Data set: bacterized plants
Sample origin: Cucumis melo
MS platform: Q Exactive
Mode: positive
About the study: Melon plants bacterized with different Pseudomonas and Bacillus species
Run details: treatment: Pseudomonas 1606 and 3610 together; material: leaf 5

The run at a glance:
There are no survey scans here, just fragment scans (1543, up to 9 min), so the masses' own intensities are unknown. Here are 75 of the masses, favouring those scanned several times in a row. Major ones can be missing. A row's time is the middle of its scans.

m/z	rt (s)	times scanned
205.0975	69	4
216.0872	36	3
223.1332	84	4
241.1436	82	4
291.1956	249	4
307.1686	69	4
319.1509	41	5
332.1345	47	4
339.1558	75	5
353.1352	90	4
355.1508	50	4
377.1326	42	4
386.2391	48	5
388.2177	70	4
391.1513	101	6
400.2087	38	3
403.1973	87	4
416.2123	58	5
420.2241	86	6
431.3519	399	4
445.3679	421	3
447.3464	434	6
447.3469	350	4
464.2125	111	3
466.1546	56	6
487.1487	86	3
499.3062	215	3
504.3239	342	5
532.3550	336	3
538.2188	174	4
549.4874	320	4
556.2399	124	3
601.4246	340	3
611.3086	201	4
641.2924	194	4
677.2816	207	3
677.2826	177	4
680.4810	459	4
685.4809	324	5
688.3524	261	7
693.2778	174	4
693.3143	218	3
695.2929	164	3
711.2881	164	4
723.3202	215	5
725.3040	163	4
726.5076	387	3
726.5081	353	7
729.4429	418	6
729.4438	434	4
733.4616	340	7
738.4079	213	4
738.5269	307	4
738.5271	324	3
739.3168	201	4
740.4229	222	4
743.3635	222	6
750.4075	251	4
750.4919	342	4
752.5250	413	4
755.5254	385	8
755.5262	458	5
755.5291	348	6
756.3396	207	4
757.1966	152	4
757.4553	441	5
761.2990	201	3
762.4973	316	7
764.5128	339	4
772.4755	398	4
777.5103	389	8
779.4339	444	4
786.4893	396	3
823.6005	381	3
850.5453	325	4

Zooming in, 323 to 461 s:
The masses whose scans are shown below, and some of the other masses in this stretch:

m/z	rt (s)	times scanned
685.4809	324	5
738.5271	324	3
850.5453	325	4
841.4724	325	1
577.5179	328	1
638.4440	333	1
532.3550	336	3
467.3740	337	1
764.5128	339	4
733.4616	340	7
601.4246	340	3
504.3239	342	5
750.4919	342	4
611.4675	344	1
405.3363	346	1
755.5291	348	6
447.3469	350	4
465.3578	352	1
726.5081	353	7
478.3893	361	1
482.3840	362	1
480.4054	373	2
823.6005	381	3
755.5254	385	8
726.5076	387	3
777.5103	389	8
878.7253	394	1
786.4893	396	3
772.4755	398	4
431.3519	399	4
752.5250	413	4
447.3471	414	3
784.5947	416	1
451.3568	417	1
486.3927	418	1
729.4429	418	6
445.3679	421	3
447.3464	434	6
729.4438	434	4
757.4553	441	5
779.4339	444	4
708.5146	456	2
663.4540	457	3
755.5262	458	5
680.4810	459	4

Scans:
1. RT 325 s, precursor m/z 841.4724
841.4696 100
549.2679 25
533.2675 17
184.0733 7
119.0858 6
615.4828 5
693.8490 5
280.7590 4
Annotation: Likely formula C45H70O13 ([M+Na]+, ion C45H70NaO13+). This ion alone may not settle the call.
Peak assignments: 841.4696 precursor; 119.0858 C9H11+

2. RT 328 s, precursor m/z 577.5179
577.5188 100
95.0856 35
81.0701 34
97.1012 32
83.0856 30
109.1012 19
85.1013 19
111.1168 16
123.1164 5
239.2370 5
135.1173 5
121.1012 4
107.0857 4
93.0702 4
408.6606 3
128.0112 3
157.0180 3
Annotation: Ion formula C37H69O4+; adduct and structure open. Class: Glycerolipids.
Peak assignments: 577.5188 precursor; 239.2370 C16H31O+; 135.1173 C10H15+; 123.1164 C9H15+; 121.1012 C9H13+; 111.1168 C8H15+; 109.1012 C8H13+; 107.0857 C8H11+; 97.1012 C7H13+; 95.0856 C7H11+; 93.0702 C7H9+; 85.1013 C6H13+; 83.0856 C6H11+; 81.0701 C6H9+

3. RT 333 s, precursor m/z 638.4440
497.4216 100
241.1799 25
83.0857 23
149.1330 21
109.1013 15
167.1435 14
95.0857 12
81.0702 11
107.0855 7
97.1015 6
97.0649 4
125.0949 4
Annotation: Fragments with one fitting formula: 167.1435 C11H19O+, 149.1330 C11H17+, 109.1013 C8H13+, 107.0855 C8H11+, 97.1015 C7H13+, 95.0857 C7H11+, 83.0857 C6H11+, 81.0702 C6H9+. Ranked ion formulas (unconfirmed): C39H60NO6+ 0.08. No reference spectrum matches.

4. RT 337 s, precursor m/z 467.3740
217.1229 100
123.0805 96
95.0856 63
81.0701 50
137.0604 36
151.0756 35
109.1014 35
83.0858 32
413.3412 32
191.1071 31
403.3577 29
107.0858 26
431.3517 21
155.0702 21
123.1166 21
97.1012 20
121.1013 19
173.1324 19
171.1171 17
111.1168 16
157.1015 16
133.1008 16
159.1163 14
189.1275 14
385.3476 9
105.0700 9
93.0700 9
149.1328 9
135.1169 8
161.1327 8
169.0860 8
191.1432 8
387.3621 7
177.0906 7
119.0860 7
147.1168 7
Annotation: The ion is best explained as C28H51O5+.
Peak assignments: 431.3517 C28H47O3+; 413.3412 C28H45O2+; 403.3577 C27H47O2+; 387.3621 C27H47O+; 385.3476 C27H45O+; 217.1229 C14H17O2+; 191.1432 C13H19O+; 191.1071 C12H15O2+; 189.1275 C13H17O+; 177.0906 C11H13O2+; 173.1324 C13H17+; 171.1171 C13H15+; 169.0860 C9H13O3+; 161.1327 C12H17+; 159.1163 C12H15+; 157.1015 C12H13+; 155.0702 C8H11O3+; 151.0756 C9H11O2+; 149.1328 C11H17+; 147.1168 C11H15+; 137.0604 C8H9O2+; 135.1169 C10H15+; 133.1008 C10H13+; 123.1166 C9H15+; 123.0805 C8H11O+; 121.1013 C9H13+; 119.0860 C9H11+; 111.1168 C8H15+; 109.1014 C8H13+; 107.0858 C8H11+; 105.0700 C8H9+; 97.1012 C7H13+; 95.0856 C7H11+; 93.0700 C7H9+; 83.0858 C6H11+; 81.0701 C6H9+

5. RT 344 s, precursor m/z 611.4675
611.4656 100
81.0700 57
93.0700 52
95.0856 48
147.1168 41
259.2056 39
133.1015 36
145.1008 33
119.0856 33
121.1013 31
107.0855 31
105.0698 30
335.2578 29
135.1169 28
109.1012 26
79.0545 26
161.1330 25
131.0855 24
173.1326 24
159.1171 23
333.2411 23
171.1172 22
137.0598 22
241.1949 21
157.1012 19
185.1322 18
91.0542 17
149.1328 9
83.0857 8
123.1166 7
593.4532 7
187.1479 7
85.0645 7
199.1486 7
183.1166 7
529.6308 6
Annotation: Ion formula C39H63O5+; adduct and structure open.
Peak assignments: 611.4656 precursor; 335.2578 C21H35O3+; 259.2056 C18H27O+; 241.1949 C18H25+; 199.1486 C15H19+; 187.1479 C14H19+; 185.1322 C14H17+; 183.1166 C14H15+; 173.1326 C13H17+; 171.1172 C13H15+; 161.1330 C12H17+; 159.1171 C12H15+; 157.1012 C12H13+; 149.1328 C11H17+; 147.1168 C11H15+; 145.1008 C11H13+; 137.0598 C8H9O2+; 135.1169 C10H15+; 133.1015 C10H13+; 131.0855 C10H11+; 123.1166 C9H15+; 121.1013 C9H13+; 119.0856 C9H11+; 109.1012 C8H13+; 107.0855 C8H11+; 105.0698 C8H9+; 95.0856 C7H11+; 93.0700 C7H9+; 91.0542 C7H7+; 85.0645 C5H9O+; 83.0857 C6H11+; 81.0700 C6H9+; 79.0545 C6H7+

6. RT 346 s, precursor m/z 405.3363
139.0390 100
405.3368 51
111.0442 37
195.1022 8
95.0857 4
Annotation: Ion formula C26H45O3+; adduct and structure open.
Peak assignments: 405.3368 precursor; 195.1022 C11H15O3+; 139.0390 C7H7O3+; 111.0442 C6H7O2+; 95.0857 C7H11+

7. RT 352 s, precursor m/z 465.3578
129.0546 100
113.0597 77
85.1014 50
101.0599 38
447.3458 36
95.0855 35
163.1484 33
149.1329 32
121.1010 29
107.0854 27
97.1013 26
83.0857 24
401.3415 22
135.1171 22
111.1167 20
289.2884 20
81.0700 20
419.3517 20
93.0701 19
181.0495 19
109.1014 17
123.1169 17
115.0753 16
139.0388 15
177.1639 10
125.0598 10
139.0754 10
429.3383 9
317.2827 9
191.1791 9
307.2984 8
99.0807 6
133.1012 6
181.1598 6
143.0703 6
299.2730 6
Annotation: Ion formula C28H49O5+; adduct and structure open.
Peak assignments: 447.3458 C28H47O4+; 429.3383 C28H45O3+; 419.3517 C27H47O3+; 401.3415 C27H45O2+; 299.2730 C22H35+; 289.2884 C21H37+; 191.1791 C14H23+; 181.1598 C12H21O+; 181.0495 C9H9O4+; 177.1639 C13H21+; 163.1484 C12H19+; 149.1329 C11H17+; 143.0703 C7H11O3+; 139.0754 C8H11O2+; 139.0388 C7H7O3+; 135.1171 C10H15+; 133.1012 C10H13+; 129.0546 C6H9O3+; 125.0598 C7H9O2+; 123.1169 C9H15+; 121.1010 C9H13+; 115.0753 C6H11O2+; 113.0597 C6H9O2+; 111.1167 C8H15+; 109.1014 C8H13+; 107.0854 C8H11+; 101.0599 C5H9O2+; 99.0807 C6H11O+; 97.1013 C7H13+; 95.0855 C7H11+; 93.0701 C7H9+; 85.1014 C6H13+; 83.0857 C6H11+; 81.0700 C6H9+

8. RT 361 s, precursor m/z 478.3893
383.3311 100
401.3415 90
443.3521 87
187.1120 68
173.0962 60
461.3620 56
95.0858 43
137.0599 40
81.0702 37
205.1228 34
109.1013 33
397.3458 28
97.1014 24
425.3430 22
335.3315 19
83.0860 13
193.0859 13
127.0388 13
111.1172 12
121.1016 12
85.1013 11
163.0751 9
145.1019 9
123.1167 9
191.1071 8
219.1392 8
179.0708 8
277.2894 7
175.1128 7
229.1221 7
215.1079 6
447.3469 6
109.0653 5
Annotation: Ion formula C29H52NO4+; adduct and structure open.
Peak assignments: 461.3620 C29H49O4+; 447.3469 C28H47O4+; 443.3521 C29H47O3+; 425.3430 C29H45O2+; 401.3415 C27H45O2+; 397.3458 C28H45O+; 383.3311 C27H43O+; 335.3315 C23H43O+; 277.2894 C20H37+; 229.1221 C15H17O2+; 205.1228 C13H17O2+; 193.0859 C11H13O3+; 191.1071 C12H15O2+; 187.1120 C13H15O+; 179.0708 C10H11O3+; 175.1128 C12H15O+; 173.0962 C12H13O+; 163.0751 C10H11O2+; 145.1019 C11H13+; 137.0599 C8H9O2+; 127.0388 C6H7O3+; 123.1167 C9H15+; 121.1016 C9H13+; 111.1172 C8H15+; 109.1013 C8H13+; 109.0653 C7H9O+; 97.1014 C7H13+; 95.0858 C7H11+; 85.1013 C6H13+; 83.0860 C6H11+; 81.0702 C6H9+

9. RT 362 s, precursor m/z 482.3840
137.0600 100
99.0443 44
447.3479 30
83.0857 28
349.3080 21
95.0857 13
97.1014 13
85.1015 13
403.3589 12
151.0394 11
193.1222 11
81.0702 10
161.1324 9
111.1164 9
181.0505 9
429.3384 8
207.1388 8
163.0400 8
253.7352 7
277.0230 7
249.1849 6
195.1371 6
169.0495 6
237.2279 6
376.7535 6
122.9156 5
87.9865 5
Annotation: Likely formula C28H48O5 ([M+NH4]+, ion C28H52NO5+).
Peak assignments: 447.3479 C28H47O4+; 403.3589 C27H47O2+; 249.1849 C16H25O2+; 207.1388 C13H19O2+; 193.1222 C12H17O2+; 181.0505 C9H9O4+; 169.0495 C8H9O4+; 163.0400 C9H7O3+; 161.1324 C12H17+; 151.0394 C8H7O3+; 137.0600 C8H9O2+; 111.1164 C8H15+; 99.0443 C5H7O2+; 97.1014 C7H13+; 95.0857 C7H11+; 85.1015 C6H13+; 83.0857 C6H11+; 81.0702 C6H9+

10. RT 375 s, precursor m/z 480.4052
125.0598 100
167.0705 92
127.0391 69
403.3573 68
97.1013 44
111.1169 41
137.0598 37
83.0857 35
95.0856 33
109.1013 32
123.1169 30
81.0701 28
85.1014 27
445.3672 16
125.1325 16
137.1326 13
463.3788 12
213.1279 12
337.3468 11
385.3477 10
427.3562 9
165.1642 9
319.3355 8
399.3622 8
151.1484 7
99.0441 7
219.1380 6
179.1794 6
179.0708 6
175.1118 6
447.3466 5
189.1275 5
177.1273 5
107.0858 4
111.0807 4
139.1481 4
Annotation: Likely formula C29H50O4 ([M+NH4]+, ion C29H54NO4+).
Ranked candidates for C29H50O4 [M+NH4]+: Alpha-Tocospiro A, CC(=O)C1(O)C(C)=C(C)C(=O)C12CCC(C)(CCCC(C)CCCC(C)CCCC(C)C)O2 0.34; none of these 0.66
Peak assignments: 463.3788 C29H51O4+; 445.3672 C29H49O3+; 427.3562 C29H47O2+; 403.3573 C27H47O2+; 399.3622 C28H47O+; 385.3477 C27H45O+; 337.3468 C23H45O+; 319.3355 C23H43+; 219.1380 C14H19O2+; 213.1279 C15H17O+; 189.1275 C13H17O+; 179.1794 C13H23+; 179.0708 C10H11O3+; 177.1273 C12H17O+; 175.1118 C12H15O+; 167.0705 C9H11O3+; 165.1642 C12H21+; 151.1484 C11H19+; 139.1481 C10H19+; 137.1326 C10H17+; 137.0598 C8H9O2+; 127.0391 C6H7O3+; 125.1325 C9H17+; 125.0598 C7H9O2+; 123.1169 C9H15+; 111.1169 C8H15+; 111.0807 C7H11O+; 109.1013 C8H13+; 107.0858 C8H11+; 99.0441 C5H7O2+; 97.1013 C7H13+; 95.0856 C7H11+; 85.1014 C6H13+; 83.0857 C6H11+; 81.0701 C6H9+

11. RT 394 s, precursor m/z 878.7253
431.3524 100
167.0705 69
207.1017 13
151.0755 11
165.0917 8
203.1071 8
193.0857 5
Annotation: Ion formula C56H96NO6+; adduct and structure open. This ion alone may not settle the call.
Peak assignments: 431.3524 C28H47O3+; 207.1017 C12H15O3+; 203.1071 C13H15O2+; 193.0857 C11H13O3+; 167.0705 C9H11O3+; 165.0917 C10H13O2+; 151.0755 C9H11O2+

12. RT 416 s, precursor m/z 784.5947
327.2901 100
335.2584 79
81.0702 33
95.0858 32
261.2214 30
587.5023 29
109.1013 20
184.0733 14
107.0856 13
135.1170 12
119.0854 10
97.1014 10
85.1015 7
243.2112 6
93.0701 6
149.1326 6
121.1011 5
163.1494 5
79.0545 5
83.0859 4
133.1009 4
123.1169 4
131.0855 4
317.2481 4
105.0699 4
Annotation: [M+NH4]+ of MGDG 17:0_18:3, C44H78O10 (rule-based lipid annotation).
Peak assignments: 587.5023 C38H67O4+; 335.2584 C21H35O3+; 327.2901 C20H39O3+; 317.2481 C21H33O2+; 261.2214 C18H29O+; 243.2112 C18H27+; 149.1326 C11H17+; 135.1170 C10H15+; 133.1009 C10H13+; 131.0855 C10H11+; 123.1169 C9H15+; 121.1011 C9H13+; 119.0854 C9H11+; 109.1013 C8H13+; 107.0856 C8H11+; 105.0699 C8H9+; 97.1014 C7H13+; 95.0858 C7H11+; 93.0701 C7H9+; 85.1015 C6H13+; 83.0859 C6H11+; 81.0702 C6H9+; 79.0545 C6H7+

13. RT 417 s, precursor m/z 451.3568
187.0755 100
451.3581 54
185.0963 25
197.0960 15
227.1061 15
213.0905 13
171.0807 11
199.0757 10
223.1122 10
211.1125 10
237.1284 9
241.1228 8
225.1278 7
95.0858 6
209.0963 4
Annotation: [M+H]+ of C31H46O2; a weak lead is Phylloquinone, CC(=CCC1=C(C)C(=O)c2ccccc2C1=O)CCCC(C)CCCC(C)CCCC(C)C or something close to it. Class: Prenol lipids.
Ranked candidates: Phylloquinone, CC(=CCC1=C(C)C(=O)c2ccccc2C1=O)CCCC(C)CCCC(C)CCCC(C)C as [M+H]+ 0.47; Cc1c2c(c3ccccc3c1O)OC(C)(CCCC(C)CCCC(C)CCCC(C)C)C=C2 as [M+H]+ 0.12; 2-Hydroxy-vitamin K, CC(=CCC1C(=O)c2ccccc2C(=O)C1(C)O)CCCC(C)CCCC(C)CCCC(C)C as [M+H-H2O]+ 0.04; 3-hydroxy-2-methyl-3-phytyl-2,3-dihydro-1,4-naphthoquinone, CC(=CCC1(O)C(=O)c2ccccc2C(=O)C1C)CCCC(C)CCCC(C)CCCC(C)C as [M+H-H2O]+ 0.03; none of these 0.34
Peak assignments: 451.3581 precursor; 241.1228 C16H17O2+; 237.1284 C17H17O+; 227.1061 C15H15O2+; 225.1278 C16H17O+; 223.1122 C16H15O+; 213.0905 C14H13O2+; 211.1125 C15H15O+; 209.0963 C15H13O+; 199.0757 C13H11O2+; 197.0960 C14H13O+; 187.0755 C12H11O2+; 185.0963 C13H13O+; 171.0807 C12H11O+; 95.0858 C7H11+

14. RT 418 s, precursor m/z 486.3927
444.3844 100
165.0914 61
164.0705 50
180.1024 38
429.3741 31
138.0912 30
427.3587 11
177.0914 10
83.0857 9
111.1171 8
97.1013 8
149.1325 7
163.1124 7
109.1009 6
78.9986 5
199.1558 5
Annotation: Ion formula C31H52NO3+; adduct and structure open.
Peak assignments: 444.3844 C29H50NO2+; 429.3741 C29H49O2+; 427.3587 C29H47O2+; 180.1024 C10H14NO2+; 177.0914 C11H13O2+; 165.0914 C10H13O2+; 164.0705 C9H10NO2+; 163.1124 C11H15O+; 149.1325 C11H17+; 138.0912 C8H12NO+; 111.1171 C8H15+; 109.1009 C8H13+; 97.1013 C7H13+; 83.0857 C6H11+

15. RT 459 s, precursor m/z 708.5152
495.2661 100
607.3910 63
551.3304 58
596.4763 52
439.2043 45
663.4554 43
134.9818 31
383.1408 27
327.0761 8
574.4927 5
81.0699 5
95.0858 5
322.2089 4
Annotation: Neutral losses: C2H7N to 663.4554. Fragments with one fitting formula: 81.0699 C6H9+. No confident formula. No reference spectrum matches.

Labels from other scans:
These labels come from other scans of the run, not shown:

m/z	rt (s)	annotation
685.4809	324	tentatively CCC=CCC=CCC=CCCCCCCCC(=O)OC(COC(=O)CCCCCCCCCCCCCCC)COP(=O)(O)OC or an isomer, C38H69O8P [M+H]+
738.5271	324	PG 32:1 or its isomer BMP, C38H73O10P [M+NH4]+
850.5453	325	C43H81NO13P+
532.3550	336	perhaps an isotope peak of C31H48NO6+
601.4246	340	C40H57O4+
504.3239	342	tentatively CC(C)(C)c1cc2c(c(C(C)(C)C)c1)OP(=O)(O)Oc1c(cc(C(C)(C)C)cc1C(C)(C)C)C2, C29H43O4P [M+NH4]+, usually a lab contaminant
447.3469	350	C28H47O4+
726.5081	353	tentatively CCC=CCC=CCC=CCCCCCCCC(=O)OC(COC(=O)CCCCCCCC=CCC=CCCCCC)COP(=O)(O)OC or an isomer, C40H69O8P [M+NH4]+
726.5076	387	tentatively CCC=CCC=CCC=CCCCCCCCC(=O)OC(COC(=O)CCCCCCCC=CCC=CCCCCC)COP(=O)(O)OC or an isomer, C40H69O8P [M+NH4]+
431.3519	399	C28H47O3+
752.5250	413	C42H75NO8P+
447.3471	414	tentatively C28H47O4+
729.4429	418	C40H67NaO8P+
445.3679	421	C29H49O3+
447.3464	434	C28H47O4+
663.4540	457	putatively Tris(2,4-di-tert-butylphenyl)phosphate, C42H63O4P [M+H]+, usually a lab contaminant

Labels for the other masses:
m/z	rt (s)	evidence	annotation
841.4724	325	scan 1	probably C45H70O13 [M+Na]+
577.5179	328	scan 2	C37H69O4+
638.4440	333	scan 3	unknown
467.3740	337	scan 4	C28H51O5+
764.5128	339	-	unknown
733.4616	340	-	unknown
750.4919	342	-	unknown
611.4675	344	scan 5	C39H63O5+
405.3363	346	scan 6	C26H45O3+
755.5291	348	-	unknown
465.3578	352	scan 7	C28H49O5+
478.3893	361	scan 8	C29H52NO4+
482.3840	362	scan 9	probably C28H48O5 [M+NH4]+
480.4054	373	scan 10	probably C29H50O4 [M+NH4]+
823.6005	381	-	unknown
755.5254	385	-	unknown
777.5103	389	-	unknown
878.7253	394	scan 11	probably C56H96NO6+
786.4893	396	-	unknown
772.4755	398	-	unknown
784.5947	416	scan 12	MGDG 17:0_18:3, C44H78O10 [M+NH4]+
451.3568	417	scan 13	tentatively Phylloquinone or an isomer, C31H46O2 [M+H]+
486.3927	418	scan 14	C31H52NO3+
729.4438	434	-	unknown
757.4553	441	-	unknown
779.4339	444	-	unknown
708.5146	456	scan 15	unknown
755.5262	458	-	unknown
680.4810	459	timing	probably [M+NH4]+ of the molecule that gives 663.4540 (putatively Tris(2,4-di-tert-butylphenyl)phosphate), usually a lab contaminant

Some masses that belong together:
- At 457 s, 2 masses probably come from one molecule, putatively Tris(2,4-di-tert-butylphenyl)phosphate (C42H63O4P), usually a lab contaminant: 663.4540 [M+H]+ and 680.4810 [M+NH4]+.